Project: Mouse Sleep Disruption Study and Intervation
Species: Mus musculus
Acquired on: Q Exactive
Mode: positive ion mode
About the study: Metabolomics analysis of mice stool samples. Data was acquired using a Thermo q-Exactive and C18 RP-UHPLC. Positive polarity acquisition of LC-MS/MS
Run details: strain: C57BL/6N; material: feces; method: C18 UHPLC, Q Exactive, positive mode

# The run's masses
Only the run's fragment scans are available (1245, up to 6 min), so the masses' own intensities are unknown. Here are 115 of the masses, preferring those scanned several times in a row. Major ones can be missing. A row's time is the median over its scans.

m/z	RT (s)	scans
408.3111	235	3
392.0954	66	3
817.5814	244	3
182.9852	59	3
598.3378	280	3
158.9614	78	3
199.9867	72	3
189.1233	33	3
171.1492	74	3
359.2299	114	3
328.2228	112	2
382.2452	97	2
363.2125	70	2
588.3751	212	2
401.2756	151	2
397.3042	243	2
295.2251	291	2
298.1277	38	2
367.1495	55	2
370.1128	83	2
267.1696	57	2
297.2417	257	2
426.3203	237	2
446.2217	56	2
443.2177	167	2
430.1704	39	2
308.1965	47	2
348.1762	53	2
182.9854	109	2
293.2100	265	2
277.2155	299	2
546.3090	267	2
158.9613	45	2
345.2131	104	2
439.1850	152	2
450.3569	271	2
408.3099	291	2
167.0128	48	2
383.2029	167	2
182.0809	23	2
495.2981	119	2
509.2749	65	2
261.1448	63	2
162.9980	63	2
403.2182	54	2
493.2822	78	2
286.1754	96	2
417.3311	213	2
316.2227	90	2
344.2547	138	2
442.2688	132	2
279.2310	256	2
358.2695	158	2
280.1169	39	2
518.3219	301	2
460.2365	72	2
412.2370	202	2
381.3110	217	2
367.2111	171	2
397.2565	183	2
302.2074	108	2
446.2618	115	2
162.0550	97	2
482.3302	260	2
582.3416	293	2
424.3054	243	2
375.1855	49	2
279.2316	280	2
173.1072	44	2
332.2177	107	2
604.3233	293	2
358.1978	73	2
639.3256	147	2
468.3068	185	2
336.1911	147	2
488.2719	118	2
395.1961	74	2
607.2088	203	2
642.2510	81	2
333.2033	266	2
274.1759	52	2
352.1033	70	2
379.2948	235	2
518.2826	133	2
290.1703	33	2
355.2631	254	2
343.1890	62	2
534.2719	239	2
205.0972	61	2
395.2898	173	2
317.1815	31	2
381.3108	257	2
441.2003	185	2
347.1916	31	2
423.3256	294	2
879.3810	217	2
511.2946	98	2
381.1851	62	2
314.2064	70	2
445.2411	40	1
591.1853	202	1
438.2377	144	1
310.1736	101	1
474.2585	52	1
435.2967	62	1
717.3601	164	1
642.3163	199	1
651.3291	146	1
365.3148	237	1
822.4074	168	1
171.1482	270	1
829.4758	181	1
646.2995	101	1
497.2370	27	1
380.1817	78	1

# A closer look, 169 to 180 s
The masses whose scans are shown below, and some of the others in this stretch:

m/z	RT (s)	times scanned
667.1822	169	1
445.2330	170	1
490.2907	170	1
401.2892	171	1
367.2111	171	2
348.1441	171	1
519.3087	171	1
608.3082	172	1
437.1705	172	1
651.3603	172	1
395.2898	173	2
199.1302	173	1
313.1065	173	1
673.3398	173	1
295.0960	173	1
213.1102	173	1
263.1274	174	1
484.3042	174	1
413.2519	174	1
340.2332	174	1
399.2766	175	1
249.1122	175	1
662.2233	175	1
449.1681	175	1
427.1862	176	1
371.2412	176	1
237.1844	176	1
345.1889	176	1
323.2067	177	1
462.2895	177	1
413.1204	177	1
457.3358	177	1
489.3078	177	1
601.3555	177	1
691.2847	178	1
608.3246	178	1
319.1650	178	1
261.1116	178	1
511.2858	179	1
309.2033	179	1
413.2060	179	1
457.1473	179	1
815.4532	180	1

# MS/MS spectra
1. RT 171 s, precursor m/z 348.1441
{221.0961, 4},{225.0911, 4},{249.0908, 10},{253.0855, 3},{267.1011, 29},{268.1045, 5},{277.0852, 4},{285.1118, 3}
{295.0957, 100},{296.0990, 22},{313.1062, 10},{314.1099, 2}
C18H22NO6+; most likely C18H18O6 as [M+NH4]+. No structure assigned.
Ranked candidates for C18H18O6 [M+NH4]+:
0.09 O=C(O)CCc1ccc(O)c(-c2cc(CCC(=O)O)ccc2O)c1
0.04 2,2-bis(3-hydroxyphenyl)hexanedioic acid, O=C(O)CCCC(C(=O)O)(c1cccc(O)c1)c1cccc(O)c1
0.03 O=C(O)CCc1cccc(O)c1-c1c(O)cccc1CCC(=O)O (in silico)
0.84 none of these
Peaks:
313.1062 C18H17O5+
295.0957 C18H15O4+
267.1011 C17H15O3+
249.0908 C17H13O2+
221.0961 C16H13O+

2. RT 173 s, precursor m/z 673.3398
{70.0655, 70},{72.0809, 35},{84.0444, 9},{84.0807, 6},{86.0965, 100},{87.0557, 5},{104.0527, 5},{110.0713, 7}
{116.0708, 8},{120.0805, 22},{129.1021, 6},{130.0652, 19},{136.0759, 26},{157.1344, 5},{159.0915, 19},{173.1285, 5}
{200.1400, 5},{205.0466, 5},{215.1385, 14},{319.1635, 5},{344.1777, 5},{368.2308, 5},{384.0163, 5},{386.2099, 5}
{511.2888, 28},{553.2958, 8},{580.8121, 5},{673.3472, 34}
Ion formula probably C32H50N4NaO10+. A better scan would help confirm this.
Peaks:
673.3472 C32H50N4NaO10+ (precursor)
553.2958 C27H46NaO10+
511.2888 C26H40N4NaO5+
386.2099 C24H29NNaO2+
368.2308 C20H31N3NaO2+
215.1385 C10H19N2O3+
173.1285 C8H17N2O2+
159.0915 C10H11N2+
157.1344 C8H17N2O+
136.0759 C8H10NO+
130.0652 C9H8N+
129.1021 C6H13N2O+
120.0805 C8H10N+
116.0708 C5H10NO2+
110.0713 C5H8N3+
87.0557 C3H7N2O+
86.0965 C5H12N+
84.0807 C5H10N+
84.0444 C4H6NO+
72.0809 C4H10N+
70.0655 C4H8N+

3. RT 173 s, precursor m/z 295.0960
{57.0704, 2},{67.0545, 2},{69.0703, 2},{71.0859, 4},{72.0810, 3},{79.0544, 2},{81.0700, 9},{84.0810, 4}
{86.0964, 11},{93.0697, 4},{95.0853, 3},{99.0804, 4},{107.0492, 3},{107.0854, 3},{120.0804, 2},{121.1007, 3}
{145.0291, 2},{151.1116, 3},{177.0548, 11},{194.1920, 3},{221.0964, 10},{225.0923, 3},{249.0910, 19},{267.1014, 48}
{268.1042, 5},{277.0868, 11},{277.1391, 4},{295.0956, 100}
Comes out with scan 1, and together they fit one molecule, C18H18O6, as [M+NH4]+ there and [M+H-2H2O]+ here. So this ion is probably C18H15O4+.
Peaks:
295.0956 C18H15O4+ (precursor)
277.0868 C18H13O3+
267.1014 C17H15O3+
249.0910 C17H13O2+
225.0923 C15H13O2+
221.0964 C16H13O+
177.0548 C10H9O3+
145.0291 C9H5O2+
107.0492 C7H7O+
93.0697 C7H9+
81.0700 C6H9+
79.0544 C6H7+
67.0545 C5H7+

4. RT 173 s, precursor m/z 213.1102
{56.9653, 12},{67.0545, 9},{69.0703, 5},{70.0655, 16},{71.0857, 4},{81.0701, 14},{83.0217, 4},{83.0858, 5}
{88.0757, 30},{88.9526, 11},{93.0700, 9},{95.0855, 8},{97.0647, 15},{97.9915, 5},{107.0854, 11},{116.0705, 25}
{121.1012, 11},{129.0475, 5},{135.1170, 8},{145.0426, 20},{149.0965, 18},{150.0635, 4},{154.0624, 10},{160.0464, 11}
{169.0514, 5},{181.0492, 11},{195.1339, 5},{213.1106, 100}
Fragments with one fitting formula: 121.1012 C9H13+, 107.0854 C8H11+, 95.0855 C7H11+, 88.0757 C4H10NO+, 83.0858 C6H11+, 71.0857 C5H11+, 70.0655 C4H8N+, 69.0703 C5H9+. Often a marker: 70.0655 (proline immonium); isomers are possible. No formula scored well. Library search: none.

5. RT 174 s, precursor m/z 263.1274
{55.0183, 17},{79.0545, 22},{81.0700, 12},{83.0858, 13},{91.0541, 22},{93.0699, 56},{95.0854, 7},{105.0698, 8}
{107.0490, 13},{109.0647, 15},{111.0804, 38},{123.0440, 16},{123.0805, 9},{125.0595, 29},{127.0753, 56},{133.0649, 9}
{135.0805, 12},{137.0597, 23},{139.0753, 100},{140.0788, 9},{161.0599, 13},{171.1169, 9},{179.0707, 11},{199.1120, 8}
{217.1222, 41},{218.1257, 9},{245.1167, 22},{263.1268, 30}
The ion is C15H19O4+.
Peaks:
263.1268 C15H19O4+ (precursor)
245.1167 C15H17O3+
217.1222 C14H17O2+
199.1120 C14H15O+
179.0707 C10H11O3+
171.1169 C13H15+
161.0599 C10H9O2+
139.0753 C8H11O2+
137.0597 C8H9O2+
135.0805 C9H11O+
133.0649 C9H9O+
127.0753 C7H11O2+
125.0595 C7H9O2+
123.0805 C8H11O+
123.0440 C7H7O2+
111.0804 C7H11O+
109.0647 C7H9O+
107.0490 C7H7O+
105.0698 C8H9+
95.0854 C7H11+
93.0699 C7H9+
91.0541 C7H7+
83.0858 C6H11+
81.0700 C6H9+
79.0545 C6H7+
55.0183 C3H3O+

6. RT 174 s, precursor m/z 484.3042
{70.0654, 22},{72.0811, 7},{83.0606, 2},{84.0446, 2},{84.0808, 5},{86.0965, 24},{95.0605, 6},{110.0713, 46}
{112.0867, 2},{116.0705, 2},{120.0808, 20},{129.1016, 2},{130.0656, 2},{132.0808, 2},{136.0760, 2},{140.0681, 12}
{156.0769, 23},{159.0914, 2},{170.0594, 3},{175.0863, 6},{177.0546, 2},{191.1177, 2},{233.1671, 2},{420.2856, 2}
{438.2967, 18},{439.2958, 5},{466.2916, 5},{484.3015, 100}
Ion formula probably C24H42N3O7+. A better scan would help confirm this.
Peaks:
484.3015 C24H42N3O7+ (precursor)
466.2916 C24H40N3O6+
438.2967 C23H40N3O5+
177.0546 C10H9O3+
175.0863 C10H11N2O+
170.0594 C11H8NO+
159.0914 C10H11N2+
156.0769 C6H10N3O2+
136.0760 C8H10NO+
120.0808 C8H10N+
116.0705 C5H10NO2+
112.0867 C5H10N3+
110.0713 C5H8N3+
95.0605 C5H7N2+
86.0965 C5H12N+
84.0808 C5H10N+
72.0811 C4H10N+
70.0654 C4H8N+

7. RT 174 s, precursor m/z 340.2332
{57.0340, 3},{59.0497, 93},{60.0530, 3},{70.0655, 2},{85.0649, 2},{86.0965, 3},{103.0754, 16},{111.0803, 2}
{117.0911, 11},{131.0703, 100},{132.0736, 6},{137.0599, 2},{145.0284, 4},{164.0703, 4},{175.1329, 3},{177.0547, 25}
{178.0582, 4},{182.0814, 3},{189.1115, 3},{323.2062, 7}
C15H34NO7+; most likely C15H30O7 as [M+NH4]+. No structure assigned. Likely class: Organooxygen compounds.
Ranked candidates for C15H30O7 [M+NH4]+:
0.17 CC(O)COC(C)COC(C)COC(C)COC(C)C(=O)O (in silico)
0.83 none of these
Peaks:
323.2062 C15H31O7+
131.0703 C6H11O3+
117.0911 C6H13O2+
103.0754 C5H11O2+
59.0497 C3H7O+

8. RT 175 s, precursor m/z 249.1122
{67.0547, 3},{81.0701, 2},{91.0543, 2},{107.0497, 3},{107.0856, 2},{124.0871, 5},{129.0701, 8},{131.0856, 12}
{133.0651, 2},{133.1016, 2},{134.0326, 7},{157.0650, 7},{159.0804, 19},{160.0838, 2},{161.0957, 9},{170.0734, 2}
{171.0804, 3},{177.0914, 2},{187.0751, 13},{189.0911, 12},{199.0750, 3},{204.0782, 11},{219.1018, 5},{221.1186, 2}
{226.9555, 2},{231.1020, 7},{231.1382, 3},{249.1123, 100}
The ion is C14H17O4+.
Peaks:
249.1123 C14H17O4+ (precursor)
231.1020 C14H15O3+
219.1018 C13H15O3+
204.0782 C12H12O3+•
199.0750 C13H11O2+
189.0911 C12H13O2+
187.0751 C12H11O2+
177.0914 C11H13O2+
171.0804 C12H11O+
170.0734 C12H10O+•
161.0957 C11H13O+
159.0804 C11H11O+
157.0650 C11H9O+
133.1016 C10H13+
133.0651 C9H9O+
131.0856 C10H11+
129.0701 C10H9+
107.0856 C8H11+
107.0497 C7H7O+
91.0543 C7H7+
81.0701 C6H9+
67.0547 C5H7+

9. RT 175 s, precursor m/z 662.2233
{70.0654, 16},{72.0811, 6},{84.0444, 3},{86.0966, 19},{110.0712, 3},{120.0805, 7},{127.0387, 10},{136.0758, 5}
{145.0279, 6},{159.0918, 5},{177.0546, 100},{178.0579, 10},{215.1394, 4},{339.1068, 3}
C28H40NO17+; most likely C28H36O17 as [M+NH4]+. No structure assigned. Likely class: Carboxylic acids and derivatives.
Peaks:
177.0546 C10H9O3+
145.0279 C9H5O2+
127.0387 C6H7O3+

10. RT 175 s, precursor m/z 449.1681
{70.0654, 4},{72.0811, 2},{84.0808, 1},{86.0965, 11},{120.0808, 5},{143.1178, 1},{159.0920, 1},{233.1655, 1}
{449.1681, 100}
C23H26N2NaO6+; most likely C23H26N2O6 as [M+Na]+. No structure assigned. Another ion of the same compound would help confirm this.
Peaks:
449.1681 C23H26N2NaO6+ (precursor)
233.1655 C14H21N2O+
159.0920 C10H11N2+
143.1178 C7H15N2O+
120.0808 C8H10N+
86.0965 C5H12N+
84.0808 C5H10N+
72.0811 C4H10N+
70.0654 C4H8N+

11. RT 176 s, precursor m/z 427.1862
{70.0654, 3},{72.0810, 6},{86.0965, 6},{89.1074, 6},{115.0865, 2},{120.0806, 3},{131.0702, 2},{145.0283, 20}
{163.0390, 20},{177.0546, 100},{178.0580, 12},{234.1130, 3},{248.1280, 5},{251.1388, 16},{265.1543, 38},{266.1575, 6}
Elutes with scan 10, and the two masses fit one molecule, C23H26N2O6, as [M+Na]+ there and [M+H]+ here. That would make the ion C23H27N2O6+.
Ranked candidates for C23H26N2O6 [M+H]+:
0.20 COc1cc(C=CC(=O)NCCCCNC(=O)C=Cc2ccc(O)c(O)c2)ccc1O (in silico)
0.80 none of these
Peaks:
265.1543 C14H21N2O3+
251.1388 C13H19N2O3+
248.1280 C14H18NO3+
177.0546 C10H9O3+
163.0390 C9H7O3+
145.0283 C9H5O2+
89.1074 C4H13N2+
86.0965 C5H12N+
72.0810 C4H10N+

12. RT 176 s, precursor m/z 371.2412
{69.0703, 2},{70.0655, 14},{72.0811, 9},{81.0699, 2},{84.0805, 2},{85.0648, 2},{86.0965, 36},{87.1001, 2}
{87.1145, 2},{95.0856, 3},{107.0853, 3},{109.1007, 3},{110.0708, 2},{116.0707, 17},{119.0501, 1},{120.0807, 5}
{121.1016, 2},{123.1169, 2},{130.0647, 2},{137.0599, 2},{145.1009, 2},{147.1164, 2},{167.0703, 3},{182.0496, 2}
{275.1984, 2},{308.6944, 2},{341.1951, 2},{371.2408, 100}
Fragments with one fitting formula: 145.1009 C11H13+, 130.0647 C9H8N+, 123.1169 C9H15+, 120.0807 C8H10N+, 116.0707 C5H10NO2+, 110.0708 C5H8N3+, 109.1007 C8H13+, 107.0853 C8H11+, 95.0856 C7H11+, 86.0965 C5H12N+, 81.0699 C6H9+, 72.0811 C4H10N+, 70.0655 C4H8N+, 69.0703 C5H9+. Often a marker: 120.0807 (phenylalanine immonium), 86.0965 (leucine or isoleucine immonium), 70.0655 (proline immonium); isomers are possible. No formula scored well. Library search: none.

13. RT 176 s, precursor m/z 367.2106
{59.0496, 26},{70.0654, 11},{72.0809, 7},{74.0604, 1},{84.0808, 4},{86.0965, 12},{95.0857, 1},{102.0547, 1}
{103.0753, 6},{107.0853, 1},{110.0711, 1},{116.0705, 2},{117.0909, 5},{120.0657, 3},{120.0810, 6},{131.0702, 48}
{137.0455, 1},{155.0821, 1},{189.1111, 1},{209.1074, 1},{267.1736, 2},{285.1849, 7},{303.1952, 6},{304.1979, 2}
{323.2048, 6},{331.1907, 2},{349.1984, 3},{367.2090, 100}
Neutral losses: CH2O2 + H2O to 303.1952. Fragments with one fitting formula: 120.0810 C8H10N+, 120.0657 C4H10NO3+, 86.0965 C5H12N+, 84.0808 C5H10N+, 72.0809 C4H10N+, 70.0654 C4H8N+, 59.0496 C3H7O+. Often a marker: 86.0965 (leucine or isoleucine immonium), 70.0654 (proline immonium); isomers are possible. No formula scored well. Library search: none.

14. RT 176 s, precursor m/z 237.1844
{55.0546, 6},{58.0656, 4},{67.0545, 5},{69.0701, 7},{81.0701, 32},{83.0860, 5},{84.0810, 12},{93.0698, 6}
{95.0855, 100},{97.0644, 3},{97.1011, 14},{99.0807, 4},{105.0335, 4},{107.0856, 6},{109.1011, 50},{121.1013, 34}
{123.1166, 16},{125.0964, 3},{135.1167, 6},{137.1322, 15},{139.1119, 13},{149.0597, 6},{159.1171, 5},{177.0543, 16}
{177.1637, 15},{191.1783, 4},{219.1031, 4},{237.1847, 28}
Neutral losses: C2H4O2 to 177.1637. Fragments with one fitting formula: 139.1119 C9H15O+, 137.1322 C10H17+, 135.1167 C10H15+, 123.1166 C9H15+, 121.1013 C9H13+, 109.1011 C8H13+, 107.0856 C8H11+, 97.1011 C7H13+, 95.0855 C7H11+, 93.0698 C7H9+, 81.0701 C6H9+, 69.0701 C5H9+, 67.0545 C5H7+, 55.0546 C4H7+. No formula scored well. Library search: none.

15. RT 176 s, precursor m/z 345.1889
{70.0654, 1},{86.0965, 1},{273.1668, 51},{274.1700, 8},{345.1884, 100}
Comes out with scan 7, and the two masses fit one molecule, C15H30O7, as [M+NH4]+ there and [M+Na]+ here. The ion is then C15H30NaO7+.
Ranked candidates for C15H30O7 [M+Na]+:
0.48 CCCCOCCOCCOCCOCCOCCC(=O)O
0.08 CC(O)COC(C)COC(C)COC(C)COCCC(=O)O
0.44 none of these
Peaks:
345.1884 C15H30NaO7+ (precursor)
273.1668 C12H26NaO5+

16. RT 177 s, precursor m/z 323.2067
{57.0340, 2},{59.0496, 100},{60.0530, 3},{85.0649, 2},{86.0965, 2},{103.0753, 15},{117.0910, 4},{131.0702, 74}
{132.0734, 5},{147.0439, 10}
Elutes with scan 7, and together they fit one molecule, C15H30O7, as [M+NH4]+ there and [M+H]+ here. The ion is then C15H31O7+.
Ranked candidates for C15H30O7 [M+H]+:
0.16 CC(O)COC(C)COC(C)COC(C)COC(C)C(=O)O (in silico)
0.03 CC(O)COC(C)COC(C)COC(C)COCCC(=O)O
0.81 none of these
Peaks:
147.0439 C9H7O2+
131.0702 C6H11O3+
117.0910 C6H13O2+
103.0753 C5H11O2+
59.0496 C3H7O+

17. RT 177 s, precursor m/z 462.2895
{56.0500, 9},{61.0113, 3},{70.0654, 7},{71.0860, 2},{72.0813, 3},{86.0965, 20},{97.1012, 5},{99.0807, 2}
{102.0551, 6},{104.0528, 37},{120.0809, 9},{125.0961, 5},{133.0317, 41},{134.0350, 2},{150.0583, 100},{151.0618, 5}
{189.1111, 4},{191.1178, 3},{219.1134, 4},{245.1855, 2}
Ion formula probably C23H44NO6S+.
Peaks:
150.0583 C5H12NO2S+
133.0317 C5H9O2S+
125.0961 C8H13O+
120.0809 C8H10N+
104.0528 C4H10NS+
102.0551 C4H8NO2+
97.1012 C7H13+
86.0965 C5H12N+
70.0654 C4H8N+
56.0500 C3H6N+

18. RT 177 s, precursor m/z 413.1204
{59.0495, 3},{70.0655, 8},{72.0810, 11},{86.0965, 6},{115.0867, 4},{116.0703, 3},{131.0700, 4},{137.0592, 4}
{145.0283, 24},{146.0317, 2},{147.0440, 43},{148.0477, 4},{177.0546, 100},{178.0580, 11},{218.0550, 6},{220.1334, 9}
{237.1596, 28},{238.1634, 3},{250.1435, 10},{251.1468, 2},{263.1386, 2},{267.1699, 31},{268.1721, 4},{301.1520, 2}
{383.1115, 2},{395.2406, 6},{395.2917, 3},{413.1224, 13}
C20H22NaO8+; most likely C20H22O8 as [M+Na]+. No structure assigned.
Peaks:
413.1224 C20H22NaO8+ (precursor)
177.0546 C10H9O3+
147.0440 C9H7O2+
145.0283 C9H5O2+
137.0592 C8H9O2+
131.0700 C6H11O3+

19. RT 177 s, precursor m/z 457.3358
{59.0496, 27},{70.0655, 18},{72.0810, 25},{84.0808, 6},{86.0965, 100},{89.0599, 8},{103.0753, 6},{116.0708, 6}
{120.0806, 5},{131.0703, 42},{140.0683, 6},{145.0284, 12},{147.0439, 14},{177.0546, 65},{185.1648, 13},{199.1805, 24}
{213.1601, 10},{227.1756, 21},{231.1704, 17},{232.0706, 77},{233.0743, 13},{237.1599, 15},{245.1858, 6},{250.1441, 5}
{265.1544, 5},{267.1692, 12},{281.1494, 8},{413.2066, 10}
Ion formula probably C23H45N4O5+. A better scan would help confirm this.
Peaks:
267.1692 C14H23N2O3+
250.1441 C14H20NO3+
245.1858 C12H25N2O3+
237.1599 C13H21N2O2+
231.1704 C11H23N2O3+
227.1756 C12H23N2O2+
213.1601 C11H21N2O2+
199.1805 C11H23N2O+
185.1648 C10H21N2O+
177.0546 C10H9O3+
147.0439 C9H7O2+
145.0284 C9H5O2+
131.0703 C6H11O3+
120.0806 C8H10N+
116.0708 C5H10NO2+
103.0753 C5H11O2+
86.0965 C5H12N+
84.0808 C5H10N+
72.0810 C4H10N+
70.0655 C4H8N+
59.0496 C3H7O+

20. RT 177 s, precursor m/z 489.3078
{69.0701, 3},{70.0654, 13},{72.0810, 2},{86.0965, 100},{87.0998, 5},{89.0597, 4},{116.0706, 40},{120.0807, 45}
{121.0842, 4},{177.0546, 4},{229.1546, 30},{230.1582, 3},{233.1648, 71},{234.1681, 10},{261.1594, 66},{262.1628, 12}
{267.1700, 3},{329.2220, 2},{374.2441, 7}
C26H41N4O5+; most likely C26H40N4O5 as [M+H]+. No structure assigned. Likely class: Polypeptides.
Ranked candidates for C26H40N4O5 [M+H]+:
0.09 CCC(C)C(N)C(=O)NC(Cc1ccccc1)C(=O)NC(C(=O)N1CCCC1C(=O)O)C(C)CC (in silico)
0.03 CCC(C)C(N)C(=O)NC(Cc1ccccc1)C(=O)NC(CC(C)C)C(=O)N1CCCC1C(=O)O (in silico)
0.03 CCC(C)C(NC(=O)C(Cc1ccccc1)NC(=O)C(N)CC(C)C)C(=O)N1CCCC1C(=O)O (in silico)
0.85 none of these
Peaks:
374.2441 C21H32N3O3+
261.1594 C15H21N2O2+
233.1648 C14H21N2O+
229.1546 C11H21N2O3+
177.0546 C10H9O3+
120.0807 C8H10N+
116.0706 C5H10NO2+
86.0965 C5H12N+
70.0654 C4H8N+

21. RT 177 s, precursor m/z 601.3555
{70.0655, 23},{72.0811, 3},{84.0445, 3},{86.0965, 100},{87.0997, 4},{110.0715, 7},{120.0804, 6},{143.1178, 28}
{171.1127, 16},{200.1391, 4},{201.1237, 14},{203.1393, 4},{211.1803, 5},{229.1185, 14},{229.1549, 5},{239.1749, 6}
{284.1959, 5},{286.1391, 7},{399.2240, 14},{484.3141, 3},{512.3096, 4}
C27H49N6O9+; most likely C27H48N6O9 as [M+H]+. No structure assigned. Likely class: Carboxylic acids and derivatives.
Peaks:
399.2240 C18H31N4O6+
286.1391 C12H20N3O5+
284.1959 C14H26N3O3+
239.1749 C13H23N2O2+
229.1549 C11H21N2O3+
211.1803 C12H23N2O+
201.1237 C9H17N2O3+
200.1391 C9H18N3O2+
171.1127 C8H15N2O2+
143.1178 C7H15N2O+
120.0804 C8H10N+
110.0715 C5H8N3+
86.0965 C5H12N+
70.0655 C4H8N+

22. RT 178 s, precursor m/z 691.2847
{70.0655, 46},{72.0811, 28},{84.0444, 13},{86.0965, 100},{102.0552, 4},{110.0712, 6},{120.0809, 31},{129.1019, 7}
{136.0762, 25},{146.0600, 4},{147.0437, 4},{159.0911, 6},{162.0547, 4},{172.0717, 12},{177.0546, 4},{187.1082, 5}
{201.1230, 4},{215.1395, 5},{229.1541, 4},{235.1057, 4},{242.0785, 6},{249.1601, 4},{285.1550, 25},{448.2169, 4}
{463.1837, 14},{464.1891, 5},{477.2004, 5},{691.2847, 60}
Ion formula probably C35H44N2NaO11+. Another ion of the same compound would help confirm this.
Peaks:
691.2847 C35H44N2NaO11+ (precursor)
285.1550 C11H25O8+
242.0785 C12H13NNaO3+
229.1541 C11H21N2O3+
201.1230 C9H17N2O3+
187.1082 C8H15N2O3+
177.0546 C10H9O3+
162.0547 C9H8NO2+
159.0911 C10H11N2+
147.0437 C9H7O2+
136.0762 C8H10NO+
129.1019 C6H13N2O+
120.0809 C8H10N+
86.0965 C5H12N+
84.0444 C4H6NO+
72.0811 C4H10N+
70.0655 C4H8N+

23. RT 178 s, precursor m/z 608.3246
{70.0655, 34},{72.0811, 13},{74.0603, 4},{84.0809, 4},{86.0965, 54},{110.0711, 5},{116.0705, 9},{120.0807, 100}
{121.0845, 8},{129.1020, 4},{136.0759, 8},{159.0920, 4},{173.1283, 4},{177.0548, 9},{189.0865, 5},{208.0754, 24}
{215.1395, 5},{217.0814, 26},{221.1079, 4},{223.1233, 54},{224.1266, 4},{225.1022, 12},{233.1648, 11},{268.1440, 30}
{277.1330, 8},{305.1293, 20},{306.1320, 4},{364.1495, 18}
Fragments with one fitting formula: 136.0759 C8H10NO+, 120.0807 C8H10N+, 116.0705 C5H10NO2+, 86.0965 C5H12N+, 72.0811 C4H10N+, 70.0655 C4H8N+. Often a marker: 120.0807 (phenylalanine immonium), 86.0965 (leucine or isoleucine immonium), 70.0655 (proline immonium); isomers are possible. No formula scored well. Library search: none.

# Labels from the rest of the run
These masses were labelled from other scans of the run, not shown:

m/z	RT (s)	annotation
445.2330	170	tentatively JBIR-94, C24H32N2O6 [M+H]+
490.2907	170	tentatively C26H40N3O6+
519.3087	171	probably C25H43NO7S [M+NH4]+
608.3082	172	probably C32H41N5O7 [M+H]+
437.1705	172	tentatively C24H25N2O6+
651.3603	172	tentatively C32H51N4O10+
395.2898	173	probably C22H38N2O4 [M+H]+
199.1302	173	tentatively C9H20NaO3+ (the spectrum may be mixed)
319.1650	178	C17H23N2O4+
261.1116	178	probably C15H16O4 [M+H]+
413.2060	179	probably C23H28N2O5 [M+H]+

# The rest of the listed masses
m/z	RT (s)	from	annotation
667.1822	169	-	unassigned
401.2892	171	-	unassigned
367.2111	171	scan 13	unassigned
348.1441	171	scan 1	probably C18H18O6 [M+NH4]+
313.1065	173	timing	probably [M+H-H2O]+ of the molecule that gives 348.1441 (C18H18O6)
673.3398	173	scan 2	tentatively C32H50N4NaO10+
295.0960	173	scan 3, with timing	probably [M+H-2H2O]+ of the molecule that gives 348.1441 (C18H18O6)
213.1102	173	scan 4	unassigned
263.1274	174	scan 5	C15H19O4+
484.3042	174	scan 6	tentatively C24H42N3O7+
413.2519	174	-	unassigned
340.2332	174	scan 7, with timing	probably [M+NH4]+ of the molecule that gives 323.2067 (C15H30O7)
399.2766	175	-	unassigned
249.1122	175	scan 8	C14H17O4+
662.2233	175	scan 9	probably C28H36O17 [M+NH4]+
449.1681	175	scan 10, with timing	probably [M+Na]+ of the molecule that gives 427.1862 (C23H26N2O6)
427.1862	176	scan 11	probably C23H26N2O6 [M+H]+
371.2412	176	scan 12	unassigned
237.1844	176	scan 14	unassigned
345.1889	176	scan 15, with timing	probably [M+Na]+ of the molecule that gives 323.2067 (C15H30O7)
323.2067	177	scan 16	probably C15H30O7 [M+H]+
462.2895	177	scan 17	tentatively C23H44NO6S+
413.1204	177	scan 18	probably C20H22O8 [M+Na]+
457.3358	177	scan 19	tentatively C23H45N4O5+
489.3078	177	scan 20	probably C26H40N4O5 [M+H]+
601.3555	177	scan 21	probably C27H48N6O9 [M+H]+
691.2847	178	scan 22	tentatively C35H44N2NaO11+
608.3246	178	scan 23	unassigned
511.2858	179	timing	probably [M+Na]+ of the molecule that gives 489.3078 (C26H40N4O5)
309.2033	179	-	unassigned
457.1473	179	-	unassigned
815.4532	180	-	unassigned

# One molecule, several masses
- At 171 s, 3 masses probably come from one molecule, C18H18O6: 348.1441 [M+NH4]+, 313.1065 [M+H-H2O]+ and 295.0960 [M+H-2H2O]+.
- At 176 s, 2 masses probably come from one molecule, C23H26N2O6: 427.1862 [M+H]+ and 449.1681 [M+Na]+.
- At 177 s, 3 masses probably come from one molecule, C15H30O7: 323.2067 [M+H]+, 345.1889 [M+Na]+ and 340.2332 [M+NH4]+.
- At 177 s, 2 masses probably come from one molecule, C26H40N4O5: 489.3078 [M+H]+ and 511.2858 [M+Na]+.